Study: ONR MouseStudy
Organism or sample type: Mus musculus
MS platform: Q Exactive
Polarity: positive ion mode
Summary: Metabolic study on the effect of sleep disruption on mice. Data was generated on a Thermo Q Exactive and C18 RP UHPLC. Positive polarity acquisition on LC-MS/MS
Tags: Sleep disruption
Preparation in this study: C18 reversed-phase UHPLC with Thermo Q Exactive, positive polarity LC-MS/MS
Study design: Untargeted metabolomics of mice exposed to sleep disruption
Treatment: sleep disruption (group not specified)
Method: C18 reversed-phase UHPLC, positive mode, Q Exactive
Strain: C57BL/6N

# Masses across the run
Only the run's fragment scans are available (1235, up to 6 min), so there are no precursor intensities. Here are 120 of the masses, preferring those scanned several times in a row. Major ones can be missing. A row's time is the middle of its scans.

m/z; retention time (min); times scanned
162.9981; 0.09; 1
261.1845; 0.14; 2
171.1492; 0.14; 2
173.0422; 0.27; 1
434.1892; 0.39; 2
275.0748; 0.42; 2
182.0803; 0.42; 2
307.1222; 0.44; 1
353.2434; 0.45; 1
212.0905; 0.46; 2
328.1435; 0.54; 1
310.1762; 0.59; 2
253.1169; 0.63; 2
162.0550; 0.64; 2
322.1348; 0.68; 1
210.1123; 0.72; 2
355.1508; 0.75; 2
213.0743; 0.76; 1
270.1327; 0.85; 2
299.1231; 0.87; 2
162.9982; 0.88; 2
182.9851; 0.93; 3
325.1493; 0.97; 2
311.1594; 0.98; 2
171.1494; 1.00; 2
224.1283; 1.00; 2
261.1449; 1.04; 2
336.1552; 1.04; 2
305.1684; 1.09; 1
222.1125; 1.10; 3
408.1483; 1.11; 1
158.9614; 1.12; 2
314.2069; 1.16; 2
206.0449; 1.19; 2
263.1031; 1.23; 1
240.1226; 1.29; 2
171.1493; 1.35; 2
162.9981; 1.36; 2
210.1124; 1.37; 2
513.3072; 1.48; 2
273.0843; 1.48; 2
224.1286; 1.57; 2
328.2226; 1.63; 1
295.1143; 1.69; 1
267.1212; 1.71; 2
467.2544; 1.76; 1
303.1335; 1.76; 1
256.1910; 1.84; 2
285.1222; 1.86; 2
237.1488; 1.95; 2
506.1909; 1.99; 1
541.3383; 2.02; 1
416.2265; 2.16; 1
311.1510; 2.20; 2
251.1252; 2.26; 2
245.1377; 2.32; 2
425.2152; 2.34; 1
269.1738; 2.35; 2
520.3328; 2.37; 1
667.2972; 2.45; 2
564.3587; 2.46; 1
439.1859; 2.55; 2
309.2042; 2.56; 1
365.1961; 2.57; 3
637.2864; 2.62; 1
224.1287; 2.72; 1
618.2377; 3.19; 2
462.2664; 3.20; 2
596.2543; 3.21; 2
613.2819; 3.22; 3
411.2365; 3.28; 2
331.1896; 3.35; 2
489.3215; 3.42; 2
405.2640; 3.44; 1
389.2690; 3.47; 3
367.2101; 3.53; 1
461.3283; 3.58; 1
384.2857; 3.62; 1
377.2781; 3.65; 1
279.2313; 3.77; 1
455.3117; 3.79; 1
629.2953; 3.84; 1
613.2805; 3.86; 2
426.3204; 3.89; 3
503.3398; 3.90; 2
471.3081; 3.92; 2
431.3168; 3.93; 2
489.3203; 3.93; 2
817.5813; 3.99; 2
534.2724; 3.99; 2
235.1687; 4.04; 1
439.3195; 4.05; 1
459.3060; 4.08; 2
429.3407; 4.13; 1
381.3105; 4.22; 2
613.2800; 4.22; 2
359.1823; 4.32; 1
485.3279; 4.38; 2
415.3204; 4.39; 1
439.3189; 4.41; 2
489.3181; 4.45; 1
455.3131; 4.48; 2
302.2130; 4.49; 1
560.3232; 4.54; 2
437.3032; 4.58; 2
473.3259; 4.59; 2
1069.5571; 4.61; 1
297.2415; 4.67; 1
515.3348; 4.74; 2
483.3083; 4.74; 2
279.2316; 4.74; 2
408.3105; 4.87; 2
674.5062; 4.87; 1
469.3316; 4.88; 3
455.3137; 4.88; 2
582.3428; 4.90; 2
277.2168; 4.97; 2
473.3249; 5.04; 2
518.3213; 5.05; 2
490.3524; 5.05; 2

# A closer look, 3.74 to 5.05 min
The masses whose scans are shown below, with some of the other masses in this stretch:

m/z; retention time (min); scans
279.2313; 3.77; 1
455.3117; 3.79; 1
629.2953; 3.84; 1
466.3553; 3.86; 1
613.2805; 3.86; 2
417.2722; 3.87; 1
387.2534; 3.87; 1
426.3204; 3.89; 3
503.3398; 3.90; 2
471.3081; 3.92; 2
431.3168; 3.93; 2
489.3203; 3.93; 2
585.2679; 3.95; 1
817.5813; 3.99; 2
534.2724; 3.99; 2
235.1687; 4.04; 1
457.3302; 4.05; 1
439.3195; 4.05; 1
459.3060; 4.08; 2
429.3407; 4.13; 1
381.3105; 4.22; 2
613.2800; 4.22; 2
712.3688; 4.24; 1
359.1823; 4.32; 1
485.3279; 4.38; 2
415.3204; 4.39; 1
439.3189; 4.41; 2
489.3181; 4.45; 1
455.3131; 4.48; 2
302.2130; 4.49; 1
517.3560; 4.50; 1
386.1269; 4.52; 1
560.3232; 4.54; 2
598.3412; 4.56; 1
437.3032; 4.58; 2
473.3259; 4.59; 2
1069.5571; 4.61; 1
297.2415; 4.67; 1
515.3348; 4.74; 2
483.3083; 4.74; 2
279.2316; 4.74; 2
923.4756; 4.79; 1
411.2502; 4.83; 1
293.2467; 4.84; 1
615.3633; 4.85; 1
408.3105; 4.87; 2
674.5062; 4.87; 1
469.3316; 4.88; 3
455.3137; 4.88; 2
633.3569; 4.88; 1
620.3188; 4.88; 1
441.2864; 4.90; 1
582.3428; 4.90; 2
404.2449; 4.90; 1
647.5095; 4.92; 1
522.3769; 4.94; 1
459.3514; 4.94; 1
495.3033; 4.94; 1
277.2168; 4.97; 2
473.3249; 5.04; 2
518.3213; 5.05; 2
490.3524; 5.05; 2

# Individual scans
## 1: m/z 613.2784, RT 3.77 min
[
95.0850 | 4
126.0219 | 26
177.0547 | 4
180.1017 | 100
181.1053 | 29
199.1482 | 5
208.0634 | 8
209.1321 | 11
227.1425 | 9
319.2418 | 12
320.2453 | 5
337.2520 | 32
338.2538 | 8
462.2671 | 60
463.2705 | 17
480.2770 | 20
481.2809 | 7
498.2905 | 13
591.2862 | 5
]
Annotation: Tentatively 3-Sulfocholyltaurine, CC(CCC(=O)NCCS(=O)(=O)O)C1CCC2C3C(O)CC4CC(OS(=O)(=O)O)CCC4(C)C3CC(O)C12C or a related isomer (C26H45NO10S2, [M+NH4]+). Confidence 0.51. Class: Steroids and steroid derivatives.
Ranked candidates for C26H45NO10S2 [M+NH4]+: 0.13 3-Sulfocholyltaurine, CC(CCC(=O)NCCS(=O)(=O)O)C1CCC2C3C(O)CC4CC(OS(=O)(=O)O)CCC4(C)C3CC(O)C12C | 0.06 CC(CCC(=O)NCCS(=O)(=O)O)C1CCC2C3C(OS(=O)(=O)O)CC4CC(O)CCC4(C)C3CC(O)C12C | 0.04 CC(CCC(=O)NCCS(=O)(=O)O)C1CCC2C3C(OS(=O)(=O)O)C(O)C4CC(O)CCC4(C)C3CCC12C | 0.77 none of these
Assigned peaks: 126.0219: C2H8NO3S+ | 177.0547: C10H9O3+ | 180.1017: C10H14NO2+ | 199.1482: C15H19+ | 208.0634: C7H14NO4S+ | 227.1425: C16H19O+ | 462.2671: C22H40NO9+ loss of C4H9NOS2 | 480.2770: C22H42NO10+ loss of C4H7NS2 | 498.2905: C23H48NO6S2+ loss of C3HNO4

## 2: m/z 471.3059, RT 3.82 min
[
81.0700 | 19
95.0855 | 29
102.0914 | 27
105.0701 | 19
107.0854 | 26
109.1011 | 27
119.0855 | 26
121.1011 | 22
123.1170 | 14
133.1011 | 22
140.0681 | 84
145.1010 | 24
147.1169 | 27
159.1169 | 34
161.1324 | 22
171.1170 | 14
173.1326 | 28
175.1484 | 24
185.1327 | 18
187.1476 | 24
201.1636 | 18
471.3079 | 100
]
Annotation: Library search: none. Formula: undetermined. Small ions: 173.1326 C13H17+, 171.1170 C13H15+, 161.1324 C12H17+, 159.1169 C12H15+, 147.1169 C11H15+, 145.1010 C11H13+, 133.1011 C10H13+, 123.1170 C9H15+, 119.0855 C9H11+, 109.1011 C8H13+, 107.0854 C8H11+, 105.0701 C8H9+, 95.0855 C7H11+, 81.0700 C6H9+.

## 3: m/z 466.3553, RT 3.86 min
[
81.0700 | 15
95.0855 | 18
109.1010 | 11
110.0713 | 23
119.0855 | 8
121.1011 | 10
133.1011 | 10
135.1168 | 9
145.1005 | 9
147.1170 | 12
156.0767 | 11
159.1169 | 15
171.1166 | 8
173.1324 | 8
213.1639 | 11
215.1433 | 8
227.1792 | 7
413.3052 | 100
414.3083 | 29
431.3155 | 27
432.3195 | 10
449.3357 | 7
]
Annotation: Ion formula probably C27H48NO5+. A better scan would help confirm this. Confidence 0.59.
Ranked candidates for C27H44O5 [M+NH4]+: 0.08 CC(=CCCC(C)C1CCC2C3C(O)CC4CC(O)CCC4(C)C3CC(O)C12C)C(=O)O | 0.04 CC(CCC(O)C(C)C(=O)O)C1CCC2C3C(O)C=C4CC(O)CCC4(C)C3CCC12C | 0.88 none of these
Assigned peaks: 81.0700: C6H9+ | 95.0855: C7H11+ | 109.1010: C8H13+ | 119.0855: C9H11+ | 133.1011: C10H13+ | 135.1168: C10H15+ | 145.1005: C11H13+ | 147.1170: C11H15+ | 159.1169: C12H15+ | 171.1166: C13H15+ | 173.1324: C13H17+ | 213.1639: C16H21+ | 215.1433: C15H19O+ | 227.1792: C17H23+ | 413.3052: C27H41O3+ loss of 2 H2O + NH3 | 431.3155: C27H43O4+ loss of H2O + NH3

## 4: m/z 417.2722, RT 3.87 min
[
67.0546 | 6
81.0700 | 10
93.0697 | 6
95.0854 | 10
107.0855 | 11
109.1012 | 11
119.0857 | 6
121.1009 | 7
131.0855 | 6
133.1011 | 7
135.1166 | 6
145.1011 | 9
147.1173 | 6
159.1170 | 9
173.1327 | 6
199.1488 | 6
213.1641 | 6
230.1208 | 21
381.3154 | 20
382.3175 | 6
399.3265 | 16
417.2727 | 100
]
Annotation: Likely formula C22H38N2O4 ([M+Na]+, ion C22H38N2NaO4+). This ion alone may not settle the call. Confidence 0.78.
Assigned peaks: 67.0546: C5H7+ | 81.0700: C6H9+ | 93.0697: C7H9+ | 95.0854: C7H11+ | 107.0855: C8H11+ | 109.1012: C8H13+ | 119.0857: C9H11+ | 131.0855: C10H11+ | 133.1011: C10H13+ | 135.1166: C10H15+ | 145.1011: C11H13+ | 147.1173: C11H15+ | 159.1170: C12H15+ | 173.1327: C13H17+ | 199.1488: C15H19+ | 213.1641: C16H21+ | 417.2727: C22H38N2NaO4+ (precursor)

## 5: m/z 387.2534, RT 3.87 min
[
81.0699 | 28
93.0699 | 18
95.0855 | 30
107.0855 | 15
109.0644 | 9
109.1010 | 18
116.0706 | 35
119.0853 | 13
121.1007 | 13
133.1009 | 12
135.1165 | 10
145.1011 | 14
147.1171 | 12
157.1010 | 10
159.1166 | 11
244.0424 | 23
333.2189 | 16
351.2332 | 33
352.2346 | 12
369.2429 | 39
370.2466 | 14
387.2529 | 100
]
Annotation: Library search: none. Formula: undetermined. Neutral losses: H2O to 369.2429, 2 H2O to 351.2332. Small ions: 159.1166 C12H15+, 157.1010 C12H13+, 147.1171 C11H15+, 145.1011 C11H13+, 135.1165 C10H15+, 133.1009 C10H13+, 119.0853 C9H11+, 116.0706 C5H10NO2+, 109.1010 C8H13+, 107.0855 C8H11+, 95.0855 C7H11+, 93.0699 C7H9+, 81.0699 C6H9+.

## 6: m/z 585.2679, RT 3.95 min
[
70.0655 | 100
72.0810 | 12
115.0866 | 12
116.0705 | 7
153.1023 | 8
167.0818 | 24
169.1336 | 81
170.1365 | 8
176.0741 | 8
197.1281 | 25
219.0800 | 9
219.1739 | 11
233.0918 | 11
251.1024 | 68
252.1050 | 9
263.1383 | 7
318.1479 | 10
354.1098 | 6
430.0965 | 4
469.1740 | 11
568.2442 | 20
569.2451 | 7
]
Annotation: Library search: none. Candidate ion formulas, none certain: C33H37N4O6+, score 0.21. Neutral losses: NH3 to 568.2442. Small ions: 116.0705 C5H10NO2+, 115.0866 C5H11N2O+, 72.0810 C4H10N+, 70.0655 C4H8N+.

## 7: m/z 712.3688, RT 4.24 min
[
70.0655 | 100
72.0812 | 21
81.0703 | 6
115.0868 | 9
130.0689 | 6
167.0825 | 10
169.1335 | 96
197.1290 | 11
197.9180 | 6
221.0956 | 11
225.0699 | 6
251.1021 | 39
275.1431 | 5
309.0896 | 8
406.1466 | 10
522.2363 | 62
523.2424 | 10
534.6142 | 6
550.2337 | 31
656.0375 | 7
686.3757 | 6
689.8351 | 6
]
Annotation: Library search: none. Formula: undetermined. Small ions: 115.0868 C5H11N2O+, 81.0703 C6H9+, 72.0812 C4H10N+, 70.0655 C4H8N+.

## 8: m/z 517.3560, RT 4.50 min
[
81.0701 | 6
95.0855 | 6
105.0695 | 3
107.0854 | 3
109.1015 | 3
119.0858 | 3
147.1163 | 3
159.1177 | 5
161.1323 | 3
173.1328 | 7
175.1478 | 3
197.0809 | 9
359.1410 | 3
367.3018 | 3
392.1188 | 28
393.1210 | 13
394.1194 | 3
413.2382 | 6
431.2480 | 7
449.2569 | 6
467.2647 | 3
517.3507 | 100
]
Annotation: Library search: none. Formula: undetermined. Small ions: 173.1328 C13H17+, 161.1323 C12H17+, 159.1177 C12H15+, 147.1163 C11H15+, 119.0858 C9H11+, 109.1015 C8H13+, 107.0854 C8H11+, 105.0695 C8H9+, 95.0855 C7H11+, 81.0701 C6H9+.

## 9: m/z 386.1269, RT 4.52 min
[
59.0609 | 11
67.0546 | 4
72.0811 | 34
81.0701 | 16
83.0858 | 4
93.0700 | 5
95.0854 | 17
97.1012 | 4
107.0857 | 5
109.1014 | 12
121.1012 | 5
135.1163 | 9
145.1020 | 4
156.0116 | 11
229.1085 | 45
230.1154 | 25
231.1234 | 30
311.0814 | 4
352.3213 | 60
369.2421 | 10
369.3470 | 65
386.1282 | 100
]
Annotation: Ion formula probably C18H20N5O3S+. Confidence 0.59.
Assigned peaks: 59.0609: C2H7N2+ | 67.0546: C5H7+ | 72.0811: C4H10N+ | 81.0701: C6H9+ | 83.0858: C6H11+ | 93.0700: C7H9+ | 95.0854: C7H11+ | 97.1012: C7H13+ | 107.0857: C8H11+ | 109.1014: C8H13+ | 135.1163: C10H15+ | 145.1020: C11H13+ | 156.0116: C6H6NO2S+ | 229.1085: C12H13N4O+ loss of C6H7NO2S | 230.1154: C12H14N4O+• | 231.1234: C12H15N4O+ loss of C6H5NO2S | 386.1282: C18H20N5O3S+ (precursor)

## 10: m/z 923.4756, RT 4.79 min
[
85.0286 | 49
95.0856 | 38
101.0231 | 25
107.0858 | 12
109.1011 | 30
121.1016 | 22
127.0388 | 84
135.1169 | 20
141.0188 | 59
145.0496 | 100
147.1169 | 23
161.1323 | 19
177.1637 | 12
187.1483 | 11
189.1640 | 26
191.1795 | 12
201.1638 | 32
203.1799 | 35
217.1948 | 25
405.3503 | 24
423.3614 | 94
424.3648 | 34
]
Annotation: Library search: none. Formula: undetermined. Small ions: 161.1323 C12H17+, 147.1169 C11H15+, 135.1169 C10H15+, 109.1011 C8H13+, 107.0858 C8H11+, 101.0231 C4H5O3+, 95.0856 C7H11+, 85.0286 C4H5O2+.

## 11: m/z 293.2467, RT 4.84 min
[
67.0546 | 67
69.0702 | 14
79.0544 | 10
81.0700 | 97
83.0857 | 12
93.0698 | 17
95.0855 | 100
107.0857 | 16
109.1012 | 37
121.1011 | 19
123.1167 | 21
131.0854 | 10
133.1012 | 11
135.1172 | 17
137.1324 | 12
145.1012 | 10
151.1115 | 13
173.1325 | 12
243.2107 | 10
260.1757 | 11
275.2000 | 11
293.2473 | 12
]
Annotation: A weak lead: FA 18:3 methyl ester, C19H32O2, [M+H]+. Confidence 0.59.
Assigned peaks: 67.0546: C5H7+ | 69.0702: C5H9+ | 79.0544: C6H7+ | 81.0700: C6H9+ | 83.0857: C6H11+ | 93.0698: C7H9+ | 95.0855: C7H11+ loss of C12H22O2 | 107.0857: C8H11+ loss of C11H22O2 | 109.1012: C8H13+ loss of C11H20O2 | 123.1167: C9H15+ loss of C10H18O2 | 131.0854: C10H11+ | 133.1012: C10H13+ loss of C9H20O2 | 135.1172: C10H15+ loss of C9H18O2 | 137.1324: C10H17+ loss of C9H16O2 | 145.1012: C11H13+ | 151.1115: C10H15O+ loss of C9H18O | 243.2107: C18H27+ | 293.2473: C19H33O2+ (precursor)

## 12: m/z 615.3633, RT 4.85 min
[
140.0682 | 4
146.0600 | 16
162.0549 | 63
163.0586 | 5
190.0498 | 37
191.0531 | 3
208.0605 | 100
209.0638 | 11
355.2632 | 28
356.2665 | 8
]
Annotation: Ion formula probably C34H51N2O8+. Confidence 0.65. Class: Steroids and steroid derivatives.
Assigned peaks: 146.0600: C9H8NO+ | 162.0549: C9H8NO2+ | 190.0498: C10H8NO3+ | 208.0605: C10H10NO4+ | 355.2632: C24H35O2+

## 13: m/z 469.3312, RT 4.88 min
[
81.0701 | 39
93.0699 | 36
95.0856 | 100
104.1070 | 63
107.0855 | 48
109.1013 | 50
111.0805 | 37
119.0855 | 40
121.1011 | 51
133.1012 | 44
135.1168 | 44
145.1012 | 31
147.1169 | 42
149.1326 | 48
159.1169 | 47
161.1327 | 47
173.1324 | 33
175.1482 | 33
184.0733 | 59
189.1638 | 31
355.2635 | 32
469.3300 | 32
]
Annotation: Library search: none. Formula: undetermined. Small ions: 173.1324 C13H17+, 161.1327 C12H17+, 159.1169 C12H15+, 149.1326 C11H17+, 147.1169 C11H15+, 145.1012 C11H13+, 135.1168 C10H15+, 133.1012 C10H13+, 119.0855 C9H11+, 109.1013 C8H13+, 107.0855 C8H11+, 104.1070 C5H14NO+, 95.0856 C7H11+, 93.0699 C7H9+, 81.0701 C6H9+.

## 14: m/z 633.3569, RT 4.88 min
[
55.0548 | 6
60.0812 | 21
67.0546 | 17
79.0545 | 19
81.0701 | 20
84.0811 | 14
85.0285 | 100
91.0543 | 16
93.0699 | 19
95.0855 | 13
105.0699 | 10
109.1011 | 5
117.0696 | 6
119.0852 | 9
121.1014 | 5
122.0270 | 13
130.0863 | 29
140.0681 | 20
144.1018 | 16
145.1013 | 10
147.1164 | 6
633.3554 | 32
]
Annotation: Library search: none. Formula: undetermined. Small ions: 147.1164 C11H15+, 145.1013 C11H13+, 119.0852 C9H11+, 117.0696 C9H9+, 109.1011 C8H13+, 105.0699 C8H9+, 95.0855 C7H11+, 93.0699 C7H9+, 91.0543 C7H7+, 85.0285 C4H5O2+, 84.0811 C5H10N+, 81.0701 C6H9+, 79.0545 C6H7+, 67.0546 C5H7+, 60.0812 C3H10N+, 55.0548 C4H7+.

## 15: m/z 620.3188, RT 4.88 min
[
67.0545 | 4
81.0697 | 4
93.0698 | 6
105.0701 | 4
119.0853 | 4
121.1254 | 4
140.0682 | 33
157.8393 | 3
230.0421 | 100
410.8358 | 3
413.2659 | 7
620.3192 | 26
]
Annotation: Ion formula probably C29H51NO11P+. This ion alone may not settle the call. Confidence 0.58.
Assigned peaks: 67.0545: C5H7+ | 93.0698: C7H9+ | 105.0701: C8H9+ | 119.0853: C9H11+ | 230.0421: C5H13NO7P+ | 620.3192: C29H51NO11P+ (precursor)

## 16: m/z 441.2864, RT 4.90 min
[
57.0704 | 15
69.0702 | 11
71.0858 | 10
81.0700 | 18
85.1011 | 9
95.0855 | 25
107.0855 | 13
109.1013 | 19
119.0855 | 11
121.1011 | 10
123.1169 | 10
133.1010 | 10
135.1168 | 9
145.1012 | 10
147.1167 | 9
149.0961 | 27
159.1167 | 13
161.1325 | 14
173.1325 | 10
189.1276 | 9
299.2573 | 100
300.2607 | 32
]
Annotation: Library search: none. Formula: undetermined. Small ions: 173.1325 C13H17+, 161.1325 C12H17+, 159.1167 C12H15+, 147.1167 C11H15+, 145.1012 C11H13+, 135.1168 C10H15+, 133.1010 C10H13+, 123.1169 C9H15+, 119.0855 C9H11+, 109.1013 C8H13+, 107.0855 C8H11+, 95.0855 C7H11+, 85.1011 C6H13+, 81.0700 C6H9+, 71.0858 C5H11+, 69.0702 C5H9+, 57.0704 C4H9+.

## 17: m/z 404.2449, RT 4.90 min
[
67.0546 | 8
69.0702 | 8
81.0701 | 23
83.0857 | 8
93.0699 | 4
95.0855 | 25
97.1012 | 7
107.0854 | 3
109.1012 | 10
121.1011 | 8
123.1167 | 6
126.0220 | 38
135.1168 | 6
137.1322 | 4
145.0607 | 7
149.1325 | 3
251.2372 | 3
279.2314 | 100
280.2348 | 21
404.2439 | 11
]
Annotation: Ion formula probably C20H38NO5S+. Confidence 0.68.
Assigned peaks: 67.0546: C5H7+ | 69.0702: C5H9+ | 81.0701: C6H9+ | 83.0857: C6H11+ | 93.0699: C7H9+ | 95.0855: C7H11+ | 97.1012: C7H13+ | 109.1012: C8H13+ | 123.1167: C9H15+ | 126.0220: C2H8NO3S+ | 135.1168: C10H15+ | 279.2314: C18H31O2+ loss of C2H7NO3S | 404.2439: C20H38NO5S+ (precursor)

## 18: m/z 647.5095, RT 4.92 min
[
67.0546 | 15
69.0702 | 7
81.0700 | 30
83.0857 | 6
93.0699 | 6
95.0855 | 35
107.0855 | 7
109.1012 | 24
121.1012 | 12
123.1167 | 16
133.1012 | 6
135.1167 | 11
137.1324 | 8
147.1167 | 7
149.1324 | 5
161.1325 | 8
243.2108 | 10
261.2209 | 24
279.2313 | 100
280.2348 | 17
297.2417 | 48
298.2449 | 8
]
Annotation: Ion formula probably C36H71O9+. This ion alone may not settle the call. Confidence 0.90.
Assigned peaks: 67.0546: C5H7+ | 69.0702: C5H9+ | 81.0700: C6H9+ | 83.0857: C6H11+ | 93.0699: C7H9+ | 95.0855: C7H11+ | 107.0855: C8H11+ | 109.1012: C8H13+ | 123.1167: C9H15+ | 133.1012: C10H13+ | 135.1167: C10H15+ | 137.1324: C10H17+ | 147.1167: C11H15+ | 149.1324: C11H17+ | 161.1325: C12H17+ | 243.2108: C18H27+ | 261.2209: C18H29O+ | 279.2313: C18H31O2+ | 297.2417: C18H33O3+

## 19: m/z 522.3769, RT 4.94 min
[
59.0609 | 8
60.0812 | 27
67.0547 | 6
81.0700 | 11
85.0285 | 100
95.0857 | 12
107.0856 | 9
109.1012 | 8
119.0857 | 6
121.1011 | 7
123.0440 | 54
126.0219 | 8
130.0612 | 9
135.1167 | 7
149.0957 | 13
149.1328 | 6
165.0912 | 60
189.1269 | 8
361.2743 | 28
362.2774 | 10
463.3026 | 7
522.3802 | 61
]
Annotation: Likely formula C30H51NO6 ([M+H]+, ion C30H52NO6+). Confidence 0.81.
Ranked candidates for C30H51NO6 [M+H]+: 0.13 C[N+](C)(C)CC(CC(=O)[O-])OC(=O)CCCCCCCCCCCCCCCCc1cc(O)cc(O)c1 (in silico) | 0.04 CC(CCCCCCCCCCCCCCc1cc(O)cc(O)c1)C(=O)OC(CC(=O)[O-])C[N+](C)(C)C (in silico) | 0.83 none of these
Assigned peaks: 60.0812: C3H10N+ | 67.0547: C5H7+ | 81.0700: C6H9+ | 85.0285: C4H5O2+ | 95.0857: C7H11+ | 107.0856: C8H11+ | 109.1012: C8H13+ | 119.0857: C9H11+ | 123.0440: C7H7O2+ | 135.1167: C10H15+ | 149.0957: C10H13O+ | 149.1328: C11H17+ | 165.0912: C10H13O2+ | 189.1269: C13H17O+ | 361.2743: C23H37O3+ loss of C7H15NO3 | 463.3026: C27H43O6+ loss of C3H9N | 522.3802: C30H52NO6+ (precursor)

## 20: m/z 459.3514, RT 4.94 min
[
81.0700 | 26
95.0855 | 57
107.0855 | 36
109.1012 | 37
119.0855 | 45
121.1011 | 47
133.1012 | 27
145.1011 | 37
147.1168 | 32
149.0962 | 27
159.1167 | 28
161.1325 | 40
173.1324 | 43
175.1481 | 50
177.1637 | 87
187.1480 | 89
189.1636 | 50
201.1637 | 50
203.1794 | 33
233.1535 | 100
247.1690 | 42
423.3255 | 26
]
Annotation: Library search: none. Candidate ion formulas, none certain: C26H51O4S+, score 0.17; C23H47N4O5+, score 0.08. Small ions: 173.1324 C13H17+, 161.1325 C12H17+, 159.1167 C12H15+, 147.1168 C11H15+, 145.1011 C11H13+, 133.1012 C10H13+, 119.0855 C9H11+, 109.1012 C8H13+, 107.0855 C8H11+, 95.0855 C7H11+, 81.0700 C6H9+.

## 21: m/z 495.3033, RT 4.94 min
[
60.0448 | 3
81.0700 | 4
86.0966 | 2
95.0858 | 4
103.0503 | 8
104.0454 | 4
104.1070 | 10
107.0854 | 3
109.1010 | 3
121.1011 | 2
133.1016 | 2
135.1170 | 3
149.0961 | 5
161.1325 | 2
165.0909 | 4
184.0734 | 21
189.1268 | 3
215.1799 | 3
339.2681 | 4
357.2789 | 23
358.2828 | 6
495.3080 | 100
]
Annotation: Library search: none. Formula: undetermined. Small ions: 161.1325 C12H17+, 135.1170 C10H15+, 133.1016 C10H13+, 109.1010 C8H13+, 107.0854 C8H11+, 104.1070 C5H14NO+, 95.0858 C7H11+, 86.0966 C5H12N+, 81.0700 C6H9+, 60.0448 C2H6NO+.

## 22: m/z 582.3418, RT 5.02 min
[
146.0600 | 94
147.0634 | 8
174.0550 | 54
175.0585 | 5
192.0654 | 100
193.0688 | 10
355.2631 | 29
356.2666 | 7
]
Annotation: Likely formula C34H47NO7 ([M+H]+, ion C34H48NO7+). Confidence 0.91. Class: Steroids and steroid derivatives. A better scan would help confirm this.
Ranked candidates for C34H47NO7 [M+H]+: 0.15 CC(CCC(=O)O)C1CCC2C3C(O)CC4CC(OC(=O)CC5C(=O)Nc6ccccc65)CCC4(C)C3CC(O)C12C (in silico) | 0.85 none of these
Assigned peaks: 146.0600: C9H8NO+ | 174.0550: C10H8NO2+ | 192.0654: C10H10NO3+ | 355.2631: C24H35O2+

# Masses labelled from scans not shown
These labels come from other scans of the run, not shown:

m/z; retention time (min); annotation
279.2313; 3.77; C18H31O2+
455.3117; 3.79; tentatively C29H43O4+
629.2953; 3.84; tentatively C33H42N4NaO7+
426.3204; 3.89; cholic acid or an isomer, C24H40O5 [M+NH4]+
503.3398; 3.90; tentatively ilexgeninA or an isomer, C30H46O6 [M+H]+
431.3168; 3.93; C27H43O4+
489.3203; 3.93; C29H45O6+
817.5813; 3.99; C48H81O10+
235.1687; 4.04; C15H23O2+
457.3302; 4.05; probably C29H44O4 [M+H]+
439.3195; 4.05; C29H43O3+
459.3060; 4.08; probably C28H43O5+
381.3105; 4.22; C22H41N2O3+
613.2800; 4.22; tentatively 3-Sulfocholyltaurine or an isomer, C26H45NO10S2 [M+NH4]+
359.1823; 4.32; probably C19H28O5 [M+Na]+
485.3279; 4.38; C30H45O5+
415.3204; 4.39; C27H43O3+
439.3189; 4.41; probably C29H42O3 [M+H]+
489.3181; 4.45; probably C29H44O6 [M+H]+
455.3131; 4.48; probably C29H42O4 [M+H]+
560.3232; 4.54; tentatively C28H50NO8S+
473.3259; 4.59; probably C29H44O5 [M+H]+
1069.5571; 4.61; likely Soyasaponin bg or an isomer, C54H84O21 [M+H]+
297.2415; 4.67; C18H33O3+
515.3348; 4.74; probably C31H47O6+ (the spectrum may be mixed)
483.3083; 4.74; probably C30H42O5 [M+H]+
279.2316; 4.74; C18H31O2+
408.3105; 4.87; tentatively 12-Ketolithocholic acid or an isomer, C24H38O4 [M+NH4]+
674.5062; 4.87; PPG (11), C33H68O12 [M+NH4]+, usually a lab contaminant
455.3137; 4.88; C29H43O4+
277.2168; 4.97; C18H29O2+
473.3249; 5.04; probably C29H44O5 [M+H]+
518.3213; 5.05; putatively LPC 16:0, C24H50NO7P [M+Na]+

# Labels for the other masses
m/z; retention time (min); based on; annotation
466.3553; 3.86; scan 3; tentatively C27H48NO5+
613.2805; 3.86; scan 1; tentatively 3-Sulfocholyltaurine or an isomer, C26H45NO10S2 [M+NH4]+
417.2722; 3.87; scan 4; probably C22H38N2O4 [M+Na]+
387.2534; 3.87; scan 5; not assigned
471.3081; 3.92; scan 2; not assigned
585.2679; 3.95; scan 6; not assigned
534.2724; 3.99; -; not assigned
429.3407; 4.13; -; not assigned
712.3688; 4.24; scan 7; not assigned
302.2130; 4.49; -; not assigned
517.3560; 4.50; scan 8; not assigned
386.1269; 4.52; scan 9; tentatively C18H20N5O3S+
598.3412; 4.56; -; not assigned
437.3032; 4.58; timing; probably [M+H-2H2O]+ of the molecule that gives 473.3259 (C29H44O5)
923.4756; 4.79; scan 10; not assigned
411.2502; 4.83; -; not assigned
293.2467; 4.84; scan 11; tentatively FA 18:3 methyl ester, C19H32O2 [M+H]+
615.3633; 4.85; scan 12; tentatively C34H51N2O8+
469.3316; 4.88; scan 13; not assigned
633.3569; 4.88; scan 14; not assigned
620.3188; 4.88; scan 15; tentatively C29H51NO11P+
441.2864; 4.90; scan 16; not assigned
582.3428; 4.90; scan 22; probably C34H47NO7 [M+H]+
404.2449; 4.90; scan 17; tentatively C20H38NO5S+
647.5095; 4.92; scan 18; tentatively C36H71O9+
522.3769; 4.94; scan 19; probably C30H51NO6 [M+H]+
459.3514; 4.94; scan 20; not assigned
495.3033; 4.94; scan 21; not assigned
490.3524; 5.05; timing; probably [M+NH4]+ of the molecule that gives 473.3249 (C29H44O5)

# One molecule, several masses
- At 4.59 min, 2 masses probably come from one molecule, C29H44O5: 473.3259 [M+H]+ and 437.3032 [M+H-2H2O]+.
- At 5.04 min, 2 masses probably come from one molecule, C29H44O5: 473.3249 [M+H]+ and 490.3524 [M+NH4]+.